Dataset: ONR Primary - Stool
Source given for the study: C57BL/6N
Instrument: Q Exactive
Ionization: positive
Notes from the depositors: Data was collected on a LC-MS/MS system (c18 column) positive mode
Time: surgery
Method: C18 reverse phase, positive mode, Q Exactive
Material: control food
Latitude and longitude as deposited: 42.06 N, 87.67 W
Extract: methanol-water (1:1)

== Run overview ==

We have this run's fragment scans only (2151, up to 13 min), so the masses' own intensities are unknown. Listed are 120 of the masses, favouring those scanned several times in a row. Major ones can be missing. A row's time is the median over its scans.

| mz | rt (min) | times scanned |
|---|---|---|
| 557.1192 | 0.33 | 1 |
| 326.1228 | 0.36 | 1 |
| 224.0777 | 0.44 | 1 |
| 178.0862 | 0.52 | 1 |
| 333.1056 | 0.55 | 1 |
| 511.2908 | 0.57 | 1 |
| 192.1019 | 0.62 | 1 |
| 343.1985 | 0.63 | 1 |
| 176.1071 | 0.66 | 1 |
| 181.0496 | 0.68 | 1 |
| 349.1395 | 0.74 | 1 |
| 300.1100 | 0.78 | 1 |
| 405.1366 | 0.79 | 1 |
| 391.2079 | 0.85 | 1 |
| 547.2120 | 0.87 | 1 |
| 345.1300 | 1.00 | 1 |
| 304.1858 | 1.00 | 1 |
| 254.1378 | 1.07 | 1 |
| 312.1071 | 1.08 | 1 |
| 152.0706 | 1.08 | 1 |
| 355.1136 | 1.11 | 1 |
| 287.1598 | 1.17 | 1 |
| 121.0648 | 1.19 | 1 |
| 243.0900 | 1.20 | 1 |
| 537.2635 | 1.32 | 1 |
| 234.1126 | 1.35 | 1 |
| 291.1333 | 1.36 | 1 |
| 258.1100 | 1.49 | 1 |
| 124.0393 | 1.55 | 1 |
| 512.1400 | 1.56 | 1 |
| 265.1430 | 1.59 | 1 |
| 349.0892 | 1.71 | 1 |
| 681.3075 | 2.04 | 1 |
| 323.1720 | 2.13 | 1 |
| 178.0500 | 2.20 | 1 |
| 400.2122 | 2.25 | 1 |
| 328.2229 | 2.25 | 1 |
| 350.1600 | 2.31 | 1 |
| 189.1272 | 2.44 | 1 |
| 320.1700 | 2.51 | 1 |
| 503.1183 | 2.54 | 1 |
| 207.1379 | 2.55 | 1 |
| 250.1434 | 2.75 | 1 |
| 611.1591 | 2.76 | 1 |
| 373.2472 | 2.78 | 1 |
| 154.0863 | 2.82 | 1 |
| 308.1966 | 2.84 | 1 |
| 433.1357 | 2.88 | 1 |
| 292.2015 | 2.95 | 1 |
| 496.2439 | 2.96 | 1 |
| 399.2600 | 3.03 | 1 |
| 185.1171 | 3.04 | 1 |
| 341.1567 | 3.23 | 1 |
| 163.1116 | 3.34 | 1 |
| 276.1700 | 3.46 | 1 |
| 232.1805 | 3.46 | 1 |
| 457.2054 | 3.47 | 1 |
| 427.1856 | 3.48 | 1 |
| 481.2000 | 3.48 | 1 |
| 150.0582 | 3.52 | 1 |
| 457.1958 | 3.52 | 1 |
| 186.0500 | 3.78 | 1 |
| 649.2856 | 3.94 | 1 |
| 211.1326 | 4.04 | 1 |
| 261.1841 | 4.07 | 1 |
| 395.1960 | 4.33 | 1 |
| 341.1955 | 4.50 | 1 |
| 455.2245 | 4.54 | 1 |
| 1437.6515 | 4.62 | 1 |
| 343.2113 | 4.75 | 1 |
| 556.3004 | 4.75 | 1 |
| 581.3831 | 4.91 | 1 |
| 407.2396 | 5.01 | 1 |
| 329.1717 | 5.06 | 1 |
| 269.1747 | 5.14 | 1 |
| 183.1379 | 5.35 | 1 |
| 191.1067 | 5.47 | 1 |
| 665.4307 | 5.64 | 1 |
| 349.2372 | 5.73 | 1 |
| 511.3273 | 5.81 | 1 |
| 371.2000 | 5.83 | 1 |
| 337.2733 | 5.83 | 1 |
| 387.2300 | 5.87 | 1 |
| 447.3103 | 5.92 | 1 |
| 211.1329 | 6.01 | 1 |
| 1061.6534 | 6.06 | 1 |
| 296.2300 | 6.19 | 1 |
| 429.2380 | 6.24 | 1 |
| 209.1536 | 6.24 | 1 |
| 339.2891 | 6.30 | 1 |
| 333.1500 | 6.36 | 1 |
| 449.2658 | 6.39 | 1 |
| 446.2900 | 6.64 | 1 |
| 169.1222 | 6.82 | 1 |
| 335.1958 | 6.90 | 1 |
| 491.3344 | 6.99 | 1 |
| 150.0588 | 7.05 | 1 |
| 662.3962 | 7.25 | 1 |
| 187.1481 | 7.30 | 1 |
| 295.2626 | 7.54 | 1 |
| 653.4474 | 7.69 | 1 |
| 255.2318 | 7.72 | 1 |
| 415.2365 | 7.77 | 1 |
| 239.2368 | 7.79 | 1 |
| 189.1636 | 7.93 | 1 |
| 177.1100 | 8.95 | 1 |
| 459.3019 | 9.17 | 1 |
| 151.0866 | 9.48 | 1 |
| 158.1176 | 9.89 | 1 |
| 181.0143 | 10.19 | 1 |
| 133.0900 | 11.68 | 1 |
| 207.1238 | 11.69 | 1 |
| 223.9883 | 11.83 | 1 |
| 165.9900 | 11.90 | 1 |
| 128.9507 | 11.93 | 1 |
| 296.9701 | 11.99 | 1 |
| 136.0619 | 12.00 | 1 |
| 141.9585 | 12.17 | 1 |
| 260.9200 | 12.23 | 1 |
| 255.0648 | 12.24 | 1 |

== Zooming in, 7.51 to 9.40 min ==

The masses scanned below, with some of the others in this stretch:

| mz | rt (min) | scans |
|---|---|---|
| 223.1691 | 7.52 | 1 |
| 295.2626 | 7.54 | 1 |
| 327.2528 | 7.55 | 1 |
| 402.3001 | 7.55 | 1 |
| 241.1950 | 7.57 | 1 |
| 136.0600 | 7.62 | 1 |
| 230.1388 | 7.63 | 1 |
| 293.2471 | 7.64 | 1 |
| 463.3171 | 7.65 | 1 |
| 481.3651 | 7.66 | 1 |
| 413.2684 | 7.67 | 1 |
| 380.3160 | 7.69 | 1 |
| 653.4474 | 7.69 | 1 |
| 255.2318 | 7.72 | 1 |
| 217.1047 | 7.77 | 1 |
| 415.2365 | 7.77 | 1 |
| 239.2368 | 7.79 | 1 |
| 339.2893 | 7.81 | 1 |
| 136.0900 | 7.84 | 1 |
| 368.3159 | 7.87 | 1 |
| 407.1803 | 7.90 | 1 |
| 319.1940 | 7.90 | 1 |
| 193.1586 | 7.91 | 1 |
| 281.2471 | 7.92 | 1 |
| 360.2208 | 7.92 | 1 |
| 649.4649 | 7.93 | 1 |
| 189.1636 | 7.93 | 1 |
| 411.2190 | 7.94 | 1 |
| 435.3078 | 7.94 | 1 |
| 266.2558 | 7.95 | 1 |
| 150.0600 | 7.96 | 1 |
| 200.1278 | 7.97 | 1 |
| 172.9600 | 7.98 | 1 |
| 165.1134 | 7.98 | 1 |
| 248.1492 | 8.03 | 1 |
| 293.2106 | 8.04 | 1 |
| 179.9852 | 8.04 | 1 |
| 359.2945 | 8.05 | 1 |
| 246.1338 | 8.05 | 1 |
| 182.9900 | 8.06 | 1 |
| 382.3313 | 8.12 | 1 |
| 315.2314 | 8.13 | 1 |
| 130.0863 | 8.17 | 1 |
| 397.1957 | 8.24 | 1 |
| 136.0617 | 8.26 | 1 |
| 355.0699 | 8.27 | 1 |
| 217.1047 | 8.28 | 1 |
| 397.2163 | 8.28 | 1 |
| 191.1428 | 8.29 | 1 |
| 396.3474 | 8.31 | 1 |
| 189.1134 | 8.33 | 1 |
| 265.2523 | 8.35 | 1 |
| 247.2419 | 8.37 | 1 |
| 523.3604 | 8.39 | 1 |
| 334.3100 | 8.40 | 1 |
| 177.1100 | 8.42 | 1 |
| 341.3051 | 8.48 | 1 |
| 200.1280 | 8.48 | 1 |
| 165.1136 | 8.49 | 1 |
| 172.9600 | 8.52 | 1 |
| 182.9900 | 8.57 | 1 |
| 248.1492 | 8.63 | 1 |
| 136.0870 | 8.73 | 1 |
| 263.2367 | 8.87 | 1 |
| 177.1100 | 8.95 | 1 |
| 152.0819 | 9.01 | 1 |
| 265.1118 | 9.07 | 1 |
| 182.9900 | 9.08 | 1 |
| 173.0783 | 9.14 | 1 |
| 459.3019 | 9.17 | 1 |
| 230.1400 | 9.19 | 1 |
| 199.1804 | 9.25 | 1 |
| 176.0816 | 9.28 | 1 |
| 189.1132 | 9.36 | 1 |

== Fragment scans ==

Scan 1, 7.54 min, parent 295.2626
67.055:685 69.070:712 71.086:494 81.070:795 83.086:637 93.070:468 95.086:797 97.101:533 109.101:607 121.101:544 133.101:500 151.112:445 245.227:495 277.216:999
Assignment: Level 4: C19H35O2+.
Peak assignments: 245.227 C18H29+; 151.112 C10H15O+; 133.101 C10H13+; 121.101 C9H13+; 109.101 C8H13+; 97.101 C7H13+; 95.086 C7H11+; 93.070 C7H9+; 83.086 C6H11+; 81.070 C6H9+; 71.086 C5H11+; 69.070 C5H9+; 67.055 C5H7+

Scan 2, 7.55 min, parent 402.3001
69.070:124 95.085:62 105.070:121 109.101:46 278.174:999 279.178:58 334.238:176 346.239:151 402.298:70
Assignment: Ion C25H40NO3+, likely [M+H]+ of C25H39NO3; structure open. Confidence 0.93.
Structure candidates for C25H39NO3 [M+H]+, most likely first: CCCCCC1=C(NCC(C)C)C(O)=C(CC=C(C)CCC=C(C)C)C(=O)C1=O 0.42; CCCCCC1=C(NCCCC)C(O)=C(CC=C(C)CCC=C(C)C)C(=O)C1=O 0.25; CCCCCc1cc(O)c(CC=C(C)CCC=C(C)C)c(O)c1C(=O)NC(C)C 0.05; something else 0.28
Peak assignments: 402.298 C25H40NO3+ precursor; 346.239 C21H32NO3+; 334.238 C20H32NO3+; 278.174 C16H24NO3+; 109.101 C8H13+; 105.070 C8H9+; 95.085 C7H11+; 69.070 C5H9+

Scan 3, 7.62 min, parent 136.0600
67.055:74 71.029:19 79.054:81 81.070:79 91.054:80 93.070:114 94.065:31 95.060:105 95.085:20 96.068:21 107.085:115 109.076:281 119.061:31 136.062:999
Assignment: By mass alone: 67.055 C5H7+.

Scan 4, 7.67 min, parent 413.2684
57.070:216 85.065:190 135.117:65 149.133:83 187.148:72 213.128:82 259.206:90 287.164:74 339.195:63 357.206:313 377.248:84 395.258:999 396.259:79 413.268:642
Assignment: Composition C26H37O4+; not identified further. Confidence 1.00.
Peak assignments: 413.268 C26H37O4+ precursor; 395.258 C26H35O3+; 377.248 C26H33O2+; 357.206 C22H29O4+; 339.195 C22H27O3+; 287.164 C18H23O3+; 259.206 C18H27O+; 213.128 C15H17O+; 187.148 C14H19+; 149.133 C11H17+; 135.117 C10H15+; 85.065 C5H9O+; 57.070 C4H9+

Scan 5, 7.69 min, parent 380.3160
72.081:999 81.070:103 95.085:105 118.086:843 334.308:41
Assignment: Ion C23H42NO3+, likely [M+H]+ of C23H41NO3; structure open. Confidence 0.97.
Peak assignments: 118.086 C5H12NO2+; 95.085 C7H11+; 81.070 C6H9+; 72.081 C4H10N+

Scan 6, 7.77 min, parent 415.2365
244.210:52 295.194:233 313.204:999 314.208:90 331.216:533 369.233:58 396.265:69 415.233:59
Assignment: Formula candidates: C27H31N2O2+, score 0.25.

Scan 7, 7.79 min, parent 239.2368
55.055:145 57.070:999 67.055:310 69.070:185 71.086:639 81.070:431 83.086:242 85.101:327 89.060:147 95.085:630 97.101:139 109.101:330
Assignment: Composition C16H31O+; not identified further. Confidence 1.00. Class: Fatty Acyls.
Peak assignments: 109.101 C8H13+; 97.101 C7H13+; 95.085 C7H11+; 85.101 C6H13+; 83.086 C6H11+; 81.070 C6H9+; 71.086 C5H11+; 69.070 C5H9+; 67.055 C5H7+; 57.070 C4H9+; 55.055 C4H7+

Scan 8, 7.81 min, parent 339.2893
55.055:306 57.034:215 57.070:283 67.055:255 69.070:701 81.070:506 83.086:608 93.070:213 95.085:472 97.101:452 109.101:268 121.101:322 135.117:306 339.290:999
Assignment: Ion C21H39O3+, likely [M+H-H2O]+ of C21H40O4; structure open. Confidence 0.98.
Peak assignments: 339.290 C21H39O3+ precursor; 135.117 C10H15+; 121.101 C9H13+; 109.101 C8H13+; 97.101 C7H13+; 95.085 C7H11+; 93.070 C7H9+; 83.086 C6H11+; 81.070 C6H9+; 69.070 C5H9+; 67.055 C5H7+; 57.070 C4H9+; 57.034 C3H5O+; 55.055 C4H7+

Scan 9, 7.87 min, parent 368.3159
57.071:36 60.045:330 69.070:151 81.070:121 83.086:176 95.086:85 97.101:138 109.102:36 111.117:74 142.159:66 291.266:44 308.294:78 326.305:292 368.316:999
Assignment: Composition C22H42NO3+; not identified further. Confidence 0.98.
Peak assignments: 368.316 C22H42NO3+ precursor; 326.305 C20H40NO2+; 308.294 C20H38NO+; 142.159 C9H20N+; 111.117 C8H15+; 109.102 C8H13+; 97.101 C7H13+; 95.086 C7H11+; 83.086 C6H11+; 81.070 C6H9+; 69.070 C5H9+; 60.045 C2H6NO+; 57.071 C4H9+

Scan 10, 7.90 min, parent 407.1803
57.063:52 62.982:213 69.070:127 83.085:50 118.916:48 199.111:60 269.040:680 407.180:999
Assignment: By mass alone: 83.085 C6H11+, 69.070 C5H9+.

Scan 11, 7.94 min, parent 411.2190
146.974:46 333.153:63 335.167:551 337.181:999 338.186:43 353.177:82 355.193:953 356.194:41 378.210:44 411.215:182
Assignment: Formula candidates: C23H28FN4O2+, score 0.26.

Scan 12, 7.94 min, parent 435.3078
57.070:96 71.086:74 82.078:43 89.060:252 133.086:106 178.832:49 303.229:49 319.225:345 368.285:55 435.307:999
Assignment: Ion formula probably C24H44NaO5+. Confidence 0.68.
Peak assignments: 435.307 C24H44NaO5+ precursor; 319.225 C18H32NaO3+; 303.229 C18H32NaO2+; 71.086 C5H11+; 57.070 C4H9+

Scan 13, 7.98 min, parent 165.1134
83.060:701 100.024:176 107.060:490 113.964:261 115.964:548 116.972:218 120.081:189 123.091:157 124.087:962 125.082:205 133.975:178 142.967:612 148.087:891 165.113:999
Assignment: Composition C8H13N4+; not identified further. Confidence 1.00.
Peak assignments: 165.113 C8H13N4+ precursor; 148.087 C8H10N3+; 125.082 C5H9N4+; 124.087 C6H10N3+; 123.091 C7H11N2+; 107.060 C6H7N2+; 83.060 C4H7N2+

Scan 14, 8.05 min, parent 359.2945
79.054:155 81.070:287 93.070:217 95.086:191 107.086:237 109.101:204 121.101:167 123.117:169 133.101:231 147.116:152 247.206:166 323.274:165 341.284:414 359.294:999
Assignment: Composition C24H39O2+; not identified further. Confidence 1.00.
Peak assignments: 359.294 C24H39O2+ precursor; 341.284 C24H37O+; 323.274 C24H35+; 247.206 C17H27O+; 147.116 C11H15+; 133.101 C10H13+; 123.117 C9H15+; 121.101 C9H13+; 109.101 C8H13+; 107.086 C8H11+; 95.086 C7H11+; 93.070 C7H9+; 81.070 C6H9+; 79.054 C6H7+

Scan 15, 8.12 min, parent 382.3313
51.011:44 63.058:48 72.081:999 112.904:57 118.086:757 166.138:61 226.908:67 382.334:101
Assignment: Ion C23H44NO3+, likely [M+H]+ of C23H43NO3; structure open. Confidence 0.94.
Peak assignments: 382.334 C23H44NO3+ precursor; 118.086 C5H12NO2+; 72.081 C4H10N+

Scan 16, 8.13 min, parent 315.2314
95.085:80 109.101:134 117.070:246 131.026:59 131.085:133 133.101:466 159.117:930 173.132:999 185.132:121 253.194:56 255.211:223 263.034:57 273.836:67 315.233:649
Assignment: Composition C21H31O2+; not identified further. Confidence 1.00.
Peak assignments: 315.233 C21H31O2+ precursor; 255.211 C19H27+; 253.194 C19H25+; 185.132 C14H17+; 173.132 C13H17+; 159.117 C12H15+; 133.101 C10H13+; 131.085 C10H11+; 117.070 C9H9+; 109.101 C8H13+; 95.085 C7H11+

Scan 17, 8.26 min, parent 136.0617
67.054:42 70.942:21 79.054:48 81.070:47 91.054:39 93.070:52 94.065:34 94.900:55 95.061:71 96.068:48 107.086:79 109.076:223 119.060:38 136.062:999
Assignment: Ion formula probably C5H6N5+. The call may need more than this one scan.

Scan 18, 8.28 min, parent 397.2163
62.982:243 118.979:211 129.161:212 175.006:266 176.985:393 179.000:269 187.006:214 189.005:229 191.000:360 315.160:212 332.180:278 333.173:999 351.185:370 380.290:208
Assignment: Not annotated.

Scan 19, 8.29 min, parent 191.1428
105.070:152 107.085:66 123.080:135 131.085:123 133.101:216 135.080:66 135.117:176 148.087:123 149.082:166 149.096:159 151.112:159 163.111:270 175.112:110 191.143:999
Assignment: Precursor loses C2H4 to 163.111, C3H6 to 149.096, C4H8 to 135.080, C5H8 to 123.080. By mass alone: 151.112 C10H15O+, 149.096 C10H13O+, 148.087 C8H10N3+, 135.117 C10H15+, 135.080 C9H11O+, 133.101 C10H13+, 131.085 C10H11+, 123.080 C8H11O+, 107.085 C8H11+, 105.070 C8H9+.

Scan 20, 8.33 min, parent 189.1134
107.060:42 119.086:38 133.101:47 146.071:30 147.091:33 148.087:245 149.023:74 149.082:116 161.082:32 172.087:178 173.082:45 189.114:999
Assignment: Composition C10H13N4+; not identified further. Confidence 0.92.
Peak assignments: 189.114 C10H13N4+ precursor; 173.082 C9H9N4+; 172.087 C10H10N3+; 161.082 C8H9N4+; 149.082 C7H9N4+; 148.087 C8H10N3+; 147.091 C9H11N2+; 146.071 C8H8N3+; 107.060 C6H7N2+

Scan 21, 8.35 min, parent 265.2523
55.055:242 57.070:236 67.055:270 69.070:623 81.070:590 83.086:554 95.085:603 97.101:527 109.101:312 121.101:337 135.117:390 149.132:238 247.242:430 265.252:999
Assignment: FA 18:1, C18H34O2, [M+H-H2O]+ (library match).
Peak assignments: 265.252 C18H33O+ precursor; 247.242 C18H31+; 149.132 C11H17+; 135.117 C10H15+; 121.101 C9H13+; 109.101 C8H13+; 97.101 C7H13+; 95.085 C7H11+; 83.086 C6H11+; 81.070 C6H9+; 69.070 C5H9+; 67.055 C5H7+; 57.070 C4H9+; 55.055 C4H7+

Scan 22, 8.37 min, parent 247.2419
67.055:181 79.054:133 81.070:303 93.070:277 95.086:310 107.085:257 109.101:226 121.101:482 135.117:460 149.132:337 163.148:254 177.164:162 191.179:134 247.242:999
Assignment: Comes out with scan 21, and together they fit one molecule, C18H34O2, as [M+H-H2O]+ there and [M+H-2H2O]+ here. That would make the ion C18H31+.
Peak assignments: 247.242 C18H31+ precursor; 191.179 C14H23+; 177.164 C13H21+; 163.148 C12H19+; 149.132 C11H17+; 135.117 C10H15+; 121.101 C9H13+; 109.101 C8H13+; 107.085 C8H11+; 95.086 C7H11+; 93.070 C7H9+; 81.070 C6H9+; 79.054 C6H7+; 67.055 C5H7+

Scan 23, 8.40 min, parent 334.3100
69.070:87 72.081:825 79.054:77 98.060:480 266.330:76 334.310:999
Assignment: Composition C22H40NO+; not identified further. Confidence 1.00.
Peak assignments: 334.310 C22H40NO+ precursor; 98.060 C5H8NO+; 79.054 C6H7+; 72.081 C4H10N+; 69.070 C5H9+

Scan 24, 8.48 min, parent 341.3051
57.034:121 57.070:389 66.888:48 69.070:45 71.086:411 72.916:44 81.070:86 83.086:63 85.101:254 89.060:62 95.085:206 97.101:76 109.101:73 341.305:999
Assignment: Composition C21H41O3+; not identified further. Confidence 1.00.
Peak assignments: 341.305 C21H41O3+ precursor; 109.101 C8H13+; 97.101 C7H13+; 95.085 C7H11+; 85.101 C6H13+; 83.086 C6H11+; 81.070 C6H9+; 71.086 C5H11+; 69.070 C5H9+; 57.070 C4H9+; 57.034 C3H5O+

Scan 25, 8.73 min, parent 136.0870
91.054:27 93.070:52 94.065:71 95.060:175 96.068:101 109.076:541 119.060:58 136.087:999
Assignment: Composition C7H10N3+; not identified further. Confidence 1.00.
Peak assignments: 136.087 C7H10N3+ precursor; 119.060 C7H7N2+; 109.076 C6H9N2+; 95.060 C5H7N2+; 94.065 C6H8N+

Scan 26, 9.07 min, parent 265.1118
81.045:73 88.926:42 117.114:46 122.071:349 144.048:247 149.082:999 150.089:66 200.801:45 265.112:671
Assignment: Composition C12H17N4OS+; not identified further. Confidence 1.00.
Peak assignments: 265.112 C12H17N4OS+ precursor; 149.082 C7H9N4+; 144.048 C6H10NOS+; 122.071 C6H8N3+; 117.114 C4H13N4+; 81.045 C4H5N2+

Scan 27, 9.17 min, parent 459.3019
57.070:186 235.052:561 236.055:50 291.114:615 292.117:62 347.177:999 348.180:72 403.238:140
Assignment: Ion C28H44O3P+, likely [M+H]+ of C28H43O3P; structure open. Confidence 0.91. Class: Benzene and substituted derivatives.
Structure candidates for C28H43O3P [M+H]+, most likely first: bis(2,4-ditert-butylphenyl) hydrogen phosphite, CC(C)(C)c1ccc(OP(O)Oc2ccc(C(C)(C)C)cc2C(C)(C)C)c(C(C)(C)C)c1 0.49; bis(3,5-ditert-butylphenyl) hydrogen phosphite, CC(C)(C)c1cc(OP(O)Oc2cc(C(C)(C)C)cc(C(C)(C)C)c2)cc(C(C)(C)C)c1 0.03; bis(3,4-ditert-butylphenyl) hydrogen phosphite, CC(C)(C)c1ccc(OP(O)Oc2ccc(C(C)(C)C)c(C(C)(C)C)c2)cc1C(C)(C)C 0.03; something else 0.45
Peak assignments: 347.177 C20H28O3P+; 291.114 C16H20O3P+; 235.052 C12H12O3P+; 57.070 C4H9+

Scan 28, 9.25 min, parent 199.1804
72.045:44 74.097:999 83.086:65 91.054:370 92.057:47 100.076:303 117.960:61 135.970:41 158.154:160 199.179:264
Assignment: Ion C11H23N2O+, likely [M+H]+ of C11H22N2O; structure open. Confidence 0.94. Class: Organic carbonic acids and derivatives.
Structure candidates for C11H22N2O [M+H]+, most likely first: 3-cyclohexyl-1,1-diethylurea, CCN(CC)C(=O)NC1CCCCC1 0.38; something else 0.62
Peak assignments: 199.179 C11H23N2O+ precursor; 158.154 C9H20NO+; 100.076 C5H10NO+; 91.054 C7H7+; 83.086 C6H11+; 74.097 C4H12N+; 72.045 C3H6NO+

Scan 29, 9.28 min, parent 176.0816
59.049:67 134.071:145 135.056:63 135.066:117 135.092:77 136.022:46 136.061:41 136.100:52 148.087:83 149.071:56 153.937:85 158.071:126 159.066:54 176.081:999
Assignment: Composition C9H10N3O+; not identified further. Confidence 0.93.
Peak assignments: 176.081 C9H10N3O+ precursor; 158.071 C9H8N3+; 149.071 C8H9N2O+; 148.087 C8H10N3+; 135.056 C7H7N2O+; 134.071 C7H8N3+; 59.049 C3H7O+

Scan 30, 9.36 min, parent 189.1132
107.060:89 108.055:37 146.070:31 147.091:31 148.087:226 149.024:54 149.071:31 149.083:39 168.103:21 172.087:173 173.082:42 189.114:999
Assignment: Composition C10H13N4+; not identified further. Confidence 0.99.
Peak assignments: 189.114 C10H13N4+ precursor; 173.082 C9H9N4+; 172.087 C10H10N3+; 149.083 C7H9N4+; 148.087 C8H10N3+; 147.091 C9H11N2+; 146.070 C8H8N3+; 108.055 C5H6N3+; 107.060 C6H7N2+

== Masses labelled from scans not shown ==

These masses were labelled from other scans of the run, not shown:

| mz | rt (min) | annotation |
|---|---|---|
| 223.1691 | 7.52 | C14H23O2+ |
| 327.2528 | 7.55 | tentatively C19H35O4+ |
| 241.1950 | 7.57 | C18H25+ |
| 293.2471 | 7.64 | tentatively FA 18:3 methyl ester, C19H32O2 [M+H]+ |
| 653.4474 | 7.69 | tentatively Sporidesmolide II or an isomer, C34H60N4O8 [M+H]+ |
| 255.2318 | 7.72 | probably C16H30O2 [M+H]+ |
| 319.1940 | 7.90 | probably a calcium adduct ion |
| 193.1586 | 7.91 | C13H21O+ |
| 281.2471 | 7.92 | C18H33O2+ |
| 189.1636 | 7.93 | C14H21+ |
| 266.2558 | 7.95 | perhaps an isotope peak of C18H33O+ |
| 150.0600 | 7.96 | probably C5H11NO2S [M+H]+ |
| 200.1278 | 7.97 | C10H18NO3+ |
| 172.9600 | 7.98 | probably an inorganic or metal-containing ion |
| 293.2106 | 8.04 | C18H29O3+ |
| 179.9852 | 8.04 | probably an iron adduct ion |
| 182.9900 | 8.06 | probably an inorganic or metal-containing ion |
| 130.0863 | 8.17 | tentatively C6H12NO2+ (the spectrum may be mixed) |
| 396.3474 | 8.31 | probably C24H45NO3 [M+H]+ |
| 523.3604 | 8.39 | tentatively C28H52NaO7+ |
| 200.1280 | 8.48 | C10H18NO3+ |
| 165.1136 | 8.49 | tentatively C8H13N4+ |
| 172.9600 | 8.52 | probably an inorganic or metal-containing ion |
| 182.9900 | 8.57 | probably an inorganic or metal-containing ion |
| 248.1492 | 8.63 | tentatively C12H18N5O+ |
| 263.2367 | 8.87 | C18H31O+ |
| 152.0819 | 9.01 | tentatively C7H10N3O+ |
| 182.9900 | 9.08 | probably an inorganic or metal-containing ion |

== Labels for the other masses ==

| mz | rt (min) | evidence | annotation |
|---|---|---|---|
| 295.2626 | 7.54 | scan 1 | C19H35O2+ |
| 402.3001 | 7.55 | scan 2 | probably C25H39NO3 [M+H]+ |
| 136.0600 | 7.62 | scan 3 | unknown |
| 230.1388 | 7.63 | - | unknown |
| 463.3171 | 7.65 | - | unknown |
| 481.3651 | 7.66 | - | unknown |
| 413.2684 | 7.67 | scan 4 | C26H37O4+ |
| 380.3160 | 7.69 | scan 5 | probably C23H41NO3 [M+H]+ |
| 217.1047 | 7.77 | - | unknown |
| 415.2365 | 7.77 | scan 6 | unknown |
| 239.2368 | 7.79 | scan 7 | C16H31O+ |
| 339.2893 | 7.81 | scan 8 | probably C21H40O4 [M+H-H2O]+ |
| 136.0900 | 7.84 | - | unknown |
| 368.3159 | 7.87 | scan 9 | C22H42NO3+ |
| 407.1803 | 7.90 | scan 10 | unknown |
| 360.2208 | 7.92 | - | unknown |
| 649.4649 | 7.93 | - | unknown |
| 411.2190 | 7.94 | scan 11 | unknown |
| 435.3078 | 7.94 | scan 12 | tentatively C24H44NaO5+ |
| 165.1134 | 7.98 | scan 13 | C8H13N4+ |
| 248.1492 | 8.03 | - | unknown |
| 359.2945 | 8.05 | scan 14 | C24H39O2+ |
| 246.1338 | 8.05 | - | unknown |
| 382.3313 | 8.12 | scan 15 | probably C23H43NO3 [M+H]+ |
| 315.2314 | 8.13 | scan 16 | C21H31O2+ |
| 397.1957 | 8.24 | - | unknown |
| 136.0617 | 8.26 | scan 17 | tentatively C5H6N5+ |
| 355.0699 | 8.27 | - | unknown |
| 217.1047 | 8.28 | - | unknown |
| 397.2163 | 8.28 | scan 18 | unknown |
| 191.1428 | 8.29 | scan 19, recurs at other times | unknown (perhaps background, or a peak's tail) |
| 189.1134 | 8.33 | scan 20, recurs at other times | C10H13N4+ (perhaps background, or a peak's tail) |
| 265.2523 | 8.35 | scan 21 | putatively FA 18:1, C18H34O2 [M+H-H2O]+ |
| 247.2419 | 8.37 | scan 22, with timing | probably [M+H-2H2O]+ of the molecule that gives 265.2523 (putatively FA 18:1) |
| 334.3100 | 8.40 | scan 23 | C22H40NO+ |
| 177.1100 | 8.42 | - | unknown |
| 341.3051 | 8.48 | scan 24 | C21H41O3+ |
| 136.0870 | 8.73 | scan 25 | C7H10N3+ |
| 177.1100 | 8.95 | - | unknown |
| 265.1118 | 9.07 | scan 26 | C12H17N4OS+ |
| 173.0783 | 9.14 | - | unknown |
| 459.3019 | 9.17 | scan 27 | probably C28H43O3P [M+H]+ |
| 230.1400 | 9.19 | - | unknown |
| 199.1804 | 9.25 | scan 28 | probably C11H22N2O [M+H]+ |
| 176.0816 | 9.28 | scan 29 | C9H10N3O+ |
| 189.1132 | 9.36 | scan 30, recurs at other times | C10H13N4+ (perhaps background, or a peak's tail) |

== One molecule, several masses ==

- At 8.35 min, 2 masses probably come from one molecule, putatively FA 18:1 (C18H34O2): 265.2523 [M+H-H2O]+ and 247.2419 [M+H-2H2O]+.